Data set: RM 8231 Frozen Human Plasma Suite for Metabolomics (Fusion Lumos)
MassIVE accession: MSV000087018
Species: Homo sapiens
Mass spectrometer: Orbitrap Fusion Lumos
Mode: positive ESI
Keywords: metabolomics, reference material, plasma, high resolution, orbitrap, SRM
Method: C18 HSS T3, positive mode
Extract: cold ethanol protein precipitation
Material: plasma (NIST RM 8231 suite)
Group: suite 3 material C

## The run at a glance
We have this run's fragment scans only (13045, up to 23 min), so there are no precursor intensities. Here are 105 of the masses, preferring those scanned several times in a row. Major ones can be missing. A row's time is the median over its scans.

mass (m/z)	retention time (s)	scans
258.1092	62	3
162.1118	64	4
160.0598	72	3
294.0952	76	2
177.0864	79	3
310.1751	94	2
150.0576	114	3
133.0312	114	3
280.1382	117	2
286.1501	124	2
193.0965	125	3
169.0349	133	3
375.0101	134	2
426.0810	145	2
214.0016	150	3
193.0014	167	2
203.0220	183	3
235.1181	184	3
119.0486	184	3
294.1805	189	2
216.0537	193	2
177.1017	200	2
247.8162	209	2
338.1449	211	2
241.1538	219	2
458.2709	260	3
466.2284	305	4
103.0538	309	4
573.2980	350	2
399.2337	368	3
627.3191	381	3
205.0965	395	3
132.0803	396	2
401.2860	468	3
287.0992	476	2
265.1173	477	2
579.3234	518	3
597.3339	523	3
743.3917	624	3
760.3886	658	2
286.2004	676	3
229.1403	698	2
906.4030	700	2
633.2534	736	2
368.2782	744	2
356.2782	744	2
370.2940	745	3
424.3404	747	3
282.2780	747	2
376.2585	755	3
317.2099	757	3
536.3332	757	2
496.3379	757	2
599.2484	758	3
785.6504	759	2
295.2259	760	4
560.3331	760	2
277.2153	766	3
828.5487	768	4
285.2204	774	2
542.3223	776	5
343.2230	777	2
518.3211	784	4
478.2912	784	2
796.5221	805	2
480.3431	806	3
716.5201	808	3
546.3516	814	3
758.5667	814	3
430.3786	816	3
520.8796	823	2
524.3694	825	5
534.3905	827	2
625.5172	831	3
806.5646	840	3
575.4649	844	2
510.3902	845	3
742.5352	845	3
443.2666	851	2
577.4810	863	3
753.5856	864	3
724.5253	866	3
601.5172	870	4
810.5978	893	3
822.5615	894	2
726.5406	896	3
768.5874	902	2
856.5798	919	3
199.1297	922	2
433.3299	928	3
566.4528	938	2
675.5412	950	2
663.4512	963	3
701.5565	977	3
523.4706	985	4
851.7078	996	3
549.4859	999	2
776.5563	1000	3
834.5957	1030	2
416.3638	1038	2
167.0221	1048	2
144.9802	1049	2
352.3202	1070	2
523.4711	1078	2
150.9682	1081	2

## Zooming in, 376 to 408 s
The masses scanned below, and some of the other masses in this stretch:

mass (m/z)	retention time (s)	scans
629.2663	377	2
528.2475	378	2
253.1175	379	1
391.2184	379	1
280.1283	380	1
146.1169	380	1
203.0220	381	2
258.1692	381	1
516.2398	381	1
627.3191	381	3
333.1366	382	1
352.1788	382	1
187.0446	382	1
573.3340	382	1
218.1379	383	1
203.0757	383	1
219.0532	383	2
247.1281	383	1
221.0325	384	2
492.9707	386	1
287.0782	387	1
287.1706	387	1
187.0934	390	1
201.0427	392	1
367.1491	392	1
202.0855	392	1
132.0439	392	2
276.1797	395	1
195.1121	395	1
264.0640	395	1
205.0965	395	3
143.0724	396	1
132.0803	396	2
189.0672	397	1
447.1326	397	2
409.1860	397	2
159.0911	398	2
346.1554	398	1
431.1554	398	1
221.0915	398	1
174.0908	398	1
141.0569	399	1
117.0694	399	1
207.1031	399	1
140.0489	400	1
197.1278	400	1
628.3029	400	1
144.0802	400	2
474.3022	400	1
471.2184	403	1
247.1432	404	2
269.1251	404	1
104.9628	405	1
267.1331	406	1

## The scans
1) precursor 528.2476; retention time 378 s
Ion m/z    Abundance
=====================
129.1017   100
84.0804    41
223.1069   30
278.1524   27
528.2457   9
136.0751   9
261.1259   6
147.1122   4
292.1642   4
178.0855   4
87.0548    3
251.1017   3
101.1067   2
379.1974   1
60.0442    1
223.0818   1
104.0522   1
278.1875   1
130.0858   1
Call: Likely formula C23H37N5O7S ([M+H]+, ion C23H38N5O7S+).
Peak formulas, by exact mass:
528.2457 = C23H38N5O7S+ (precursor)
292.1642 = C15H22N3O3+
223.1069 = C11H15N2O3+
147.1122 = C6H15N2O2+
136.0751 = C8H10NO+
129.1017 = C6H13N2O+
84.0804 = C5H10N+
Possible structures for C23H37N5O7S [M+H]+ (probability):
CSCCC(NC(=O)C(CCCCN)NC(=O)C(Cc1ccc(O)cc1)NC(=O)C(N)CO)C(=O)O (in silico): 0.17
none of these: 0.83

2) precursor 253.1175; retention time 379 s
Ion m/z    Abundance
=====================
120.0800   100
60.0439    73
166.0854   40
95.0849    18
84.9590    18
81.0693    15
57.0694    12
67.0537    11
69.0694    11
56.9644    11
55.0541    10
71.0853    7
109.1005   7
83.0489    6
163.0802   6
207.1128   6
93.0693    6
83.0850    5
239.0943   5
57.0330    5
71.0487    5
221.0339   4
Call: [M+H]+ of C12H16N2O4: Ser-phe, NC(CO)C(=O)NC(Cc1ccccc1)C(=O)O, or an isomer much like it. Likely class: Carboxylic acids and derivatives.
Peak formulas, by exact mass:
166.0854 = C9H12NO2+
120.0800 = C8H10N+
109.1005 = C8H13+
95.0849 = C7H11+
93.0693 = C7H9+
83.0850 = C6H11+
83.0489 = C5H7O+
81.0693 = C6H9+
71.0853 = C5H11+
71.0487 = C4H7O+
69.0694 = C5H9+
67.0537 = C5H7+
60.0439 = C2H6NO+
57.0694 = C4H9+
57.0330 = C3H5O+
55.0541 = C4H7+

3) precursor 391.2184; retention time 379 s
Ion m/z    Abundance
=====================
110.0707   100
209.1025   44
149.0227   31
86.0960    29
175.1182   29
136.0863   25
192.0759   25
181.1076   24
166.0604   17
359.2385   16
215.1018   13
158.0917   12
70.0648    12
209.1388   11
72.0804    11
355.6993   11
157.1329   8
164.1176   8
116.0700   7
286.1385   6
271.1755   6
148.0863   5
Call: Small ions: 164.1176 C9H14N3+, 158.0917 C6H12N3O2+, 157.1329 C8H17N2O+, 136.0863 C7H10N3+, 116.0700 C5H10NO2+, 110.0707 C5H8N3+, 86.0960 C5H12N+, 72.0804 C4H10N+, 70.0648 C4H8N+. Often a marker: 110.0707 (histidine immonium), 86.0960 (leucine or isoleucine immonium); isomers are possible.

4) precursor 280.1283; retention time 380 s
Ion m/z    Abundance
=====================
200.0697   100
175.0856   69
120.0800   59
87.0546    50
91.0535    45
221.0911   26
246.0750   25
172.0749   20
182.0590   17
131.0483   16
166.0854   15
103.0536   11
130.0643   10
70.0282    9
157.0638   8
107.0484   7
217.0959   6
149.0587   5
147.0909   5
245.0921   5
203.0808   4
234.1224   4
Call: asparaginyl-phenylalanine, C13H17N3O4, [M+H]+, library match (level 2). SMILES NC(=O)CC(N)C(=O)NC(Cc1ccccc1)C(=O)O Isomers are not excluded.
Peak formulas, by exact mass:
234.1224 = C12H16N3O2+
221.0911 = C11H13N2O3+ (piece *C(N)C(=O)NC(Cc1ccccc1)C(=O)O)
217.0959 = C12H13N2O2+
203.0808 = C11H11N2O2+
200.0697 = C12H10NO2+
182.0590 = C12H8NO+
175.0856 = C10H11N2O+
172.0749 = C11H10NO+
166.0854 = C9H12NO2+ (piece *NC(Cc1ccccc1)C(=O)O)
157.0638 = C11H9O+
149.0587 = C9H9O2+ (piece *C(Cc1ccccc1)C(=O)O)
131.0483 = C9H7O+
130.0643 = C9H8N+
120.0800 = C8H10N+ phenylalanine immonium
107.0484 = C7H7O+
103.0536 = C8H7+
91.0535 = C7H7+ benzyl/tropylium
87.0546 = C3H7N2O+

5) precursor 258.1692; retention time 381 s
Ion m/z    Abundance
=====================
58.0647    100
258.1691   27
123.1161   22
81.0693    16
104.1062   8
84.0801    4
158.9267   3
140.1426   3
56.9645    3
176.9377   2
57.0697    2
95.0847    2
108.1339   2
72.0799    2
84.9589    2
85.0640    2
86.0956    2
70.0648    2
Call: Likely formula C13H23NO4 ([M+H]+, ion C13H24NO4+).
Peak formulas, by exact mass:
258.1691 = C13H24NO4+ (precursor)
123.1161 = C9H15+
104.1062 = C5H14NO+
84.0801 = C5H10N+
81.0693 = C6H9+
58.0647 = C3H8N+
Possible structures for C13H23NO4 [M+H]+ (probability):
4-oxo-4-(2,2,6,6-tetramethylpiperidin-4-yl)oxybutanoic acid, CC1(C)CC(OC(=O)CCC(=O)O)CC(C)(C)N1: 0.39
COC(=O)CC(=O)OC1CC(C)(C)NC(C)(C)C1: 0.07
none of these: 0.54

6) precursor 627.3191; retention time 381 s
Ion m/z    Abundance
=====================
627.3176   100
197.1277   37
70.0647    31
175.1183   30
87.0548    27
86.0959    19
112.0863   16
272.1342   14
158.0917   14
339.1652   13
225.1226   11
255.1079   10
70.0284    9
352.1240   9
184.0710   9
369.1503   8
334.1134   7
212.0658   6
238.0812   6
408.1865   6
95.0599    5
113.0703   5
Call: Likely formula C25H42N10O9 ([M+H]+, ion C25H43N10O9+).
Peak formulas, by exact mass:
627.3176 = C25H43N10O9+ (precursor)
352.1240 = C16H20N2O7+•
339.1652 = C16H19N8O+
225.1226 = C11H17N2O3+
197.1277 = C10H17N2O2+
184.0710 = C7H10N3O3+
175.1183 = C6H15N4O2+
158.0917 = C6H12N3O2+
113.0703 = C5H9N2O+
112.0863 = C5H10N3+
95.0599 = C5H7N2+
87.0548 = C3H7N2O+
86.0959 = C5H12N+
70.0647 = C4H8N+
70.0284 = C3H4NO+

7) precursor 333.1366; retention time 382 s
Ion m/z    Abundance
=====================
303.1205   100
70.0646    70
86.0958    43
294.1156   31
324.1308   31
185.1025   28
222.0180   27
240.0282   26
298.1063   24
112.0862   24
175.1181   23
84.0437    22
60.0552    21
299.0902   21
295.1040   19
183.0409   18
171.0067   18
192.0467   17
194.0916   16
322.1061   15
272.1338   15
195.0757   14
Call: Small ions: 112.0862 C5H10N3+, 86.0958 C5H12N+, 84.0437 C4H6NO+, 70.0646 C4H8N+. Often a marker: 86.0958 (leucine or isoleucine immonium), 84.0437 (glutamate or glutamine fragment), 70.0646 (proline immonium); isomers are possible.

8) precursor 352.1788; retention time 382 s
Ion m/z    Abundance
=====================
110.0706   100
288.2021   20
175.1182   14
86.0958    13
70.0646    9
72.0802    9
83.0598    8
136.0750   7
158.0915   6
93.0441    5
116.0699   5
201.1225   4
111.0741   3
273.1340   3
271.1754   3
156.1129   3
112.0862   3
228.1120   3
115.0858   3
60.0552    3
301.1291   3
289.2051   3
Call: Small ions: 158.0915 C6H12N3O2+, 136.0750 C8H10NO+, 110.0706 C5H8N3+, 93.0441 C5H5N2+, 86.0958 C5H12N+, 83.0598 C4H7N2+, 72.0802 C4H10N+, 70.0646 C4H8N+. Often a marker: 110.0706 (histidine immonium); isomers are possible.

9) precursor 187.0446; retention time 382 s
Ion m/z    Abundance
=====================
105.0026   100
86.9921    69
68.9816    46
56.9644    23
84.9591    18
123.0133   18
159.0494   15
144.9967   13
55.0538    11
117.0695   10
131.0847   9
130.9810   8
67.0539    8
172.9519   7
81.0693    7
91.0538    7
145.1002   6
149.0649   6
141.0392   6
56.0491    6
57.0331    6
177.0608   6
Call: Precursor loses CO to 159.0494, C3H6 to 144.9967.

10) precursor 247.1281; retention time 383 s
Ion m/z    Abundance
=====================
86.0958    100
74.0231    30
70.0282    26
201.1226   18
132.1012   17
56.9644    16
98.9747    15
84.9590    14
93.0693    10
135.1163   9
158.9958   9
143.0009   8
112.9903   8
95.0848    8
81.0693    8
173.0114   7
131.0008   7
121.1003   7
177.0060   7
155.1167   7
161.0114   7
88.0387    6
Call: Likely formula C10H18N2O5 ([M+H]+, ion C10H19N2O5+).
Peak formulas, by exact mass:
201.1226 = C9H17N2O3+
155.1167 = C8H15N2O+
132.1012 = C6H14NO2+
121.1003 = C9H13+
95.0848 = C7H11+
93.0693 = C7H9+
88.0387 = C3H6NO2+
86.0958 = C5H12N+
81.0693 = C6H9+
74.0231 = C2H4NO2+
70.0282 = C3H4NO+
Possible structures for C10H18N2O5 [M+H]+ (probability):
Asp-Ile, CCC(C)C(NC(=O)C(N)CC(=O)O)C(=O)O: 0.22
beta-Aspartylleucine, CC(C)CC(NC(=O)CC(N)C(=O)O)C(=O)O: 0.13
Leu-Asp, CC(C)CC(N)C(=O)NC(CC(=O)O)C(=O)O: 0.07
Ile-Asp, CCC(C)C(N)C(=O)NC(CC(=O)O)C(=O)O: 0.05
aspartylleucine, CC(C)CC(NC(=O)C(N)CC(=O)O)C(=O)O: 0.03
none of these: 0.50

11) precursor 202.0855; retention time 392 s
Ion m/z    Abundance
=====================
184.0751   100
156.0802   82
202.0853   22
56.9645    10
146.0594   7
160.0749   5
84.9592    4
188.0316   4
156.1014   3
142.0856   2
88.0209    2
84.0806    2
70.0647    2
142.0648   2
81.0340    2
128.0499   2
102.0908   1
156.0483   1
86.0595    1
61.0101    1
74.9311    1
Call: Candidate ion formulas, none certain: C12H12NO2+, score 0.91. If right, neutral C12H11NO2, [M+H]+. If C12H12NO2+: fragment formulas: 184.0751 C12H10NO+, 160.0749 C10H10NO+, 156.0802 C11H10N+, 146.0594 C9H8NO+. Precursor loses H2O to 184.0751, CH2O2 to 156.0802.

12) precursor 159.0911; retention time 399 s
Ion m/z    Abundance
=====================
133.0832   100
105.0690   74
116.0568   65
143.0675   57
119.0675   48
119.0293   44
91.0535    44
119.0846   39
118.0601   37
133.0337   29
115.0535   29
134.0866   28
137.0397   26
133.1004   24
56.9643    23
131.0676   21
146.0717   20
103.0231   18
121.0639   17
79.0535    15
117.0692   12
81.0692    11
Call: Composition C10H11N2+; not identified further. A better scan would help confirm this. Some main peaks are unassigned, so the spectrum may be mixed.

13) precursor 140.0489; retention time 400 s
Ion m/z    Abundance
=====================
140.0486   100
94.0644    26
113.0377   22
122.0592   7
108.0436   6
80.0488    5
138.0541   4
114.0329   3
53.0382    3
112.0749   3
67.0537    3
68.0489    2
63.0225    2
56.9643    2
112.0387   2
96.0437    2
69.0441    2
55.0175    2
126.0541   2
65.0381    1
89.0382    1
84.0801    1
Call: Composition C10H6N+; not identified further. Another ion of the same compound would help confirm this.

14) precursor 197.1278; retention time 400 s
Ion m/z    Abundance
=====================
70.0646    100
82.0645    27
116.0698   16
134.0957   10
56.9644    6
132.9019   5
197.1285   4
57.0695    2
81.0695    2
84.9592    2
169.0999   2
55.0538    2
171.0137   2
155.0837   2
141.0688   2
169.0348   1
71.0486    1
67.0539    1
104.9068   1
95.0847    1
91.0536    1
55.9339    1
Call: Likely formula C10H16N2O2 ([M+H]+, ion C10H17N2O2+).
Peak formulas, by exact mass:
197.1285 = C10H17N2O2+ (precursor)
134.0957 = C9H12N+
116.0698 = C5H10NO2+
82.0645 = C5H8N+
70.0646 = C4H8N+

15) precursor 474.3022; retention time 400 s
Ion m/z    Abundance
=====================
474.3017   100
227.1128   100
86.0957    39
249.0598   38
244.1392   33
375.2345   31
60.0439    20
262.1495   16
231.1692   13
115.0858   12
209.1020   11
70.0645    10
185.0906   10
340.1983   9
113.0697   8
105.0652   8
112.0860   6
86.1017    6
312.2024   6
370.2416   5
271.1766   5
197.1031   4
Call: Likely formula C20H39N7O6 ([M+H]+, ion C20H40N7O6+).
Peak formulas, by exact mass:
474.3017 = C20H40N7O6+ (precursor)
370.2416 = C17H32N5O4+
262.1495 = C9H20N5O4+
249.0598 = C10H9N4O4+
244.1392 = C9H18N5O3+
231.1692 = C11H23N2O3+
227.1128 = C9H15N4O3+
209.1020 = C9H13N4O2+
185.0906 = C8H13N2O3+
115.0858 = C5H11N2O+
113.0697 = C5H9N2O+
112.0860 = C5H10N3+
105.0652 = C3H9N2O2+
86.0957 = C5H12N+
70.0645 = C4H8N+
60.0439 = C2H6NO+

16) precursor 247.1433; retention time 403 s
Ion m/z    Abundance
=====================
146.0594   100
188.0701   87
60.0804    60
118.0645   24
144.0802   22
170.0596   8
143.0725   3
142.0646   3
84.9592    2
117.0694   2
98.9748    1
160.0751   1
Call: [M+H]+, C14H18N2O2, C[N+](C)(C)C(Cc1c[nH]c2ccccc12)C(=O)[O-], Hypaphorine [level 2] Isomers are not excluded.
Peak formulas, by exact mass:
188.0701 = C11H10NO2+
170.0596 = C11H8NO+
146.0594 = C9H8NO+
144.0802 = C10H10N+
118.0645 = C8H8N+ (piece *c1c[nH]c2ccccc12)
60.0804 = C3H10N+ protonated trimethylamine

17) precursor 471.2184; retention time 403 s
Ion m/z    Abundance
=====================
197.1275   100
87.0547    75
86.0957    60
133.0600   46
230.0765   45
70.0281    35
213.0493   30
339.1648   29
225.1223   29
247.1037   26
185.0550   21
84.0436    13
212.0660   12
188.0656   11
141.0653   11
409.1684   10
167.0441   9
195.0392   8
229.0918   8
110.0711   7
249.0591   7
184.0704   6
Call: Likely formula C19H30N6O8 ([M+H]+, ion C19H31N6O8+).
Peak formulas, by exact mass:
409.1684 = C18H25N4O7+
339.1648 = C15H23N4O5+
249.0591 = C9H13O8+
230.0765 = C8H12N3O5+
229.0918 = C8H13N4O4+
225.1223 = C11H17N2O3+
213.0493 = C8H9N2O5+
212.0660 = C8H10N3O4+
197.1275 = C10H17N2O2+
188.0656 = C6H10N3O4+
184.0704 = C7H10N3O3+
167.0441 = C7H7N2O3+
141.0653 = C6H9N2O2+
133.0600 = C4H9N2O3+
110.0711 = C5H8N3+
87.0547 = C3H7N2O+
86.0957 = C5H12N+
84.0436 = C4H6NO+
70.0281 = C3H4NO+
Possible structures for C19H30N6O8 [M+H]+ (probability):
CC(C)CC(NC(=O)C1CCC(=O)N1)C(=O)NC(CC(N)=O)C(=O)NC(CC(N)=O)C(=O)O (in silico): 0.07
CCC(C)C(NC(=O)C1CCC(=O)N1)C(=O)NC(CC(N)=O)C(=O)NC(CC(N)=O)C(=O)O (in silico): 0.04
none of these: 0.89

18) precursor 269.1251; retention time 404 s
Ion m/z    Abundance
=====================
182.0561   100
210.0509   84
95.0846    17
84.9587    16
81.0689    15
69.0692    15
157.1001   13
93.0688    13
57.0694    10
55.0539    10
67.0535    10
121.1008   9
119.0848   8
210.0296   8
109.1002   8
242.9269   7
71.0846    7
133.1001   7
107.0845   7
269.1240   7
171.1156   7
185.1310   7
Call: Comes out with scan 16, and the two masses fit one molecule, C14H18N2O2, as [M+H]+ there and [M+Na]+ here. The ion is then C14H18N2NaO2+.
Peak formulas, by exact mass:
269.1240 = C14H18N2NaO2+ (precursor)
210.0509 = C11H9NNaO2+
185.1310 = C14H17+
182.0561 = C10H9NNaO+
171.1156 = C13H15+
157.1001 = C12H13+
133.1001 = C10H13+
121.1008 = C9H13+
119.0848 = C9H11+
109.1002 = C8H13+
107.0845 = C8H11+
95.0846 = C7H11+
93.0688 = C7H9+
81.0689 = C6H9+
71.0846 = C5H11+
69.0692 = C5H9+
67.0535 = C5H7+
57.0694 = C4H9+
55.0539 = C4H7+

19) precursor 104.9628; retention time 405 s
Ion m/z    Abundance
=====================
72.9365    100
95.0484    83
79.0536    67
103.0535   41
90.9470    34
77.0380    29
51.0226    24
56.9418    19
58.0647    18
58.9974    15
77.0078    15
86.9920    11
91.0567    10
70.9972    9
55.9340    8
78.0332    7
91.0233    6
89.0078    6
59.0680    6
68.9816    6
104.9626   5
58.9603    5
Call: Precursor loses CH4O to 72.9365.

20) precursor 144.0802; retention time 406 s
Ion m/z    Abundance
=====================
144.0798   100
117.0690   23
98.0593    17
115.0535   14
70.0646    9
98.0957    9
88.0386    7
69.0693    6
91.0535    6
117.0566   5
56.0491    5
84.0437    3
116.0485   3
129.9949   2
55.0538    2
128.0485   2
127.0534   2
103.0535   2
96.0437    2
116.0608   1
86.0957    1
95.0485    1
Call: Composition C10H10N+; not identified further.
Peak formulas, by exact mass:
144.0798 = C10H10N+ (precursor)
128.0485 = C9H6N+
127.0534 = C10H7+
117.0690 = C9H9+
117.0566 = C8H7N+•
116.0485 = C8H6N+
115.0535 = C9H7+
103.0535 = C8H7+
91.0535 = C7H7+
56.0491 = C3H6N+
55.0538 = C4H7+

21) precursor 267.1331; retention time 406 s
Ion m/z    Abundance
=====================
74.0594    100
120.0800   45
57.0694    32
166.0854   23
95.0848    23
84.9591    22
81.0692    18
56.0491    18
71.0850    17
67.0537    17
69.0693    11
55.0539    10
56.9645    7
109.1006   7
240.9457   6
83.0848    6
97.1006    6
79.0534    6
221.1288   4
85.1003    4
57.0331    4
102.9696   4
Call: [M+H]+ of C13H18N2O4; probably H-Thr-Phe-OH, CC(O)C(N)C(=O)NC(Cc1ccccc1)C(=O)O or a near isomer. Likely class: Carboxylic acids and derivatives.
Peak formulas, by exact mass:
166.0854 = C9H12NO2+
120.0800 = C8H10N+
109.1006 = C8H13+
97.1006 = C7H13+
95.0848 = C7H11+
85.1003 = C6H13+
83.0848 = C6H11+
81.0692 = C6H9+
79.0534 = C6H7+
74.0594 = C3H8NO+
71.0850 = C5H11+
69.0693 = C5H9+
67.0537 = C5H7+
57.0694 = C4H9+
56.0491 = C3H6N+
55.0539 = C4H7+

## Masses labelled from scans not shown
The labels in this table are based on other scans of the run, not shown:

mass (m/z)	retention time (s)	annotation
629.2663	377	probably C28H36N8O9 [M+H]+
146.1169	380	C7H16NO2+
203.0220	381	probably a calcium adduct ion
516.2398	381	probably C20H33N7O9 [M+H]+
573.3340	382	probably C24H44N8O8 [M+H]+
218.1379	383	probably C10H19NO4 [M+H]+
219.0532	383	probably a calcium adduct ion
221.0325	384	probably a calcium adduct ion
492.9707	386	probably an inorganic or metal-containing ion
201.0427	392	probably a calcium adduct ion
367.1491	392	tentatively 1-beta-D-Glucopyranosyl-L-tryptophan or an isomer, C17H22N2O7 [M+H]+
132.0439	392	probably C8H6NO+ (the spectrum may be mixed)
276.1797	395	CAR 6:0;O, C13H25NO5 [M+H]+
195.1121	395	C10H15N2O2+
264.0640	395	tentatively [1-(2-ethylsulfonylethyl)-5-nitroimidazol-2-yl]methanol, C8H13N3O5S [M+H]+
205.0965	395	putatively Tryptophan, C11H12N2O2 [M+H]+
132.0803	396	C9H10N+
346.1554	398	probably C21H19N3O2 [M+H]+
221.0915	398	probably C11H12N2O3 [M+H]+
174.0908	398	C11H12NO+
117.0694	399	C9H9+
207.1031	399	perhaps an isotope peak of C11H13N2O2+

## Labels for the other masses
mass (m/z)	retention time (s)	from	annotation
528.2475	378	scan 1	probably C23H37N5O7S [M+H]+
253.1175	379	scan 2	Ser-phe or an isomer, C12H16N2O4 [M+H]+
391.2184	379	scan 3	unknown
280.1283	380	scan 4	putatively asparaginyl-phenylalanine, C13H17N3O4 [M+H]+
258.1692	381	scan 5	probably C13H23NO4 [M+H]+
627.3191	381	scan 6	probably C25H42N10O9 [M+H]+
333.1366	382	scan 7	unknown
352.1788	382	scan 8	unknown
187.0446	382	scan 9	unknown
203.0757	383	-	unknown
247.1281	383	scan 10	probably C10H18N2O5 [M+H]+
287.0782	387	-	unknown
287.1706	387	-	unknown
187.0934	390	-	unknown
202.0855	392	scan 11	unknown
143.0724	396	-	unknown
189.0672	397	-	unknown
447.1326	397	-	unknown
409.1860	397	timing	probably [2M+H]+ of the molecule that gives 205.0965 (putatively Tryptophan)
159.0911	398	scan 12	probably C10H11N2+ (the spectrum may be mixed)
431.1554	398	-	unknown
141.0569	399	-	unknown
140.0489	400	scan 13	probably C10H6N+
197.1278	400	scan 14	probably C10H16N2O2 [M+H]+
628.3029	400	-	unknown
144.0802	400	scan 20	C10H10N+
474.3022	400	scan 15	probably C20H39N7O6 [M+H]+
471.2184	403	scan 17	probably C19H30N6O8 [M+H]+
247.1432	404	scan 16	putatively Hypaphorine, C14H18N2O2 [M+H]+
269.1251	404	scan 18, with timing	probably [M+Na]+ of the molecule that gives 247.1432 (putatively Hypaphorine)
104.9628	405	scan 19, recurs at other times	unknown (perhaps background, or a peak's tail)
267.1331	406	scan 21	likely H-Thr-Phe-OH or an isomer, C13H18N2O4 [M+H]+

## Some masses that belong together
- At 395 s, 2 masses probably come from one molecule, putatively Tryptophan (C11H12N2O2): 205.0965 [M+H]+ and 409.1860 [2M+H]+.
- At 404 s, 2 masses probably come from one molecule, putatively Hypaphorine (C14H18N2O2): 247.1432 [M+H]+ and 269.1251 [M+Na]+.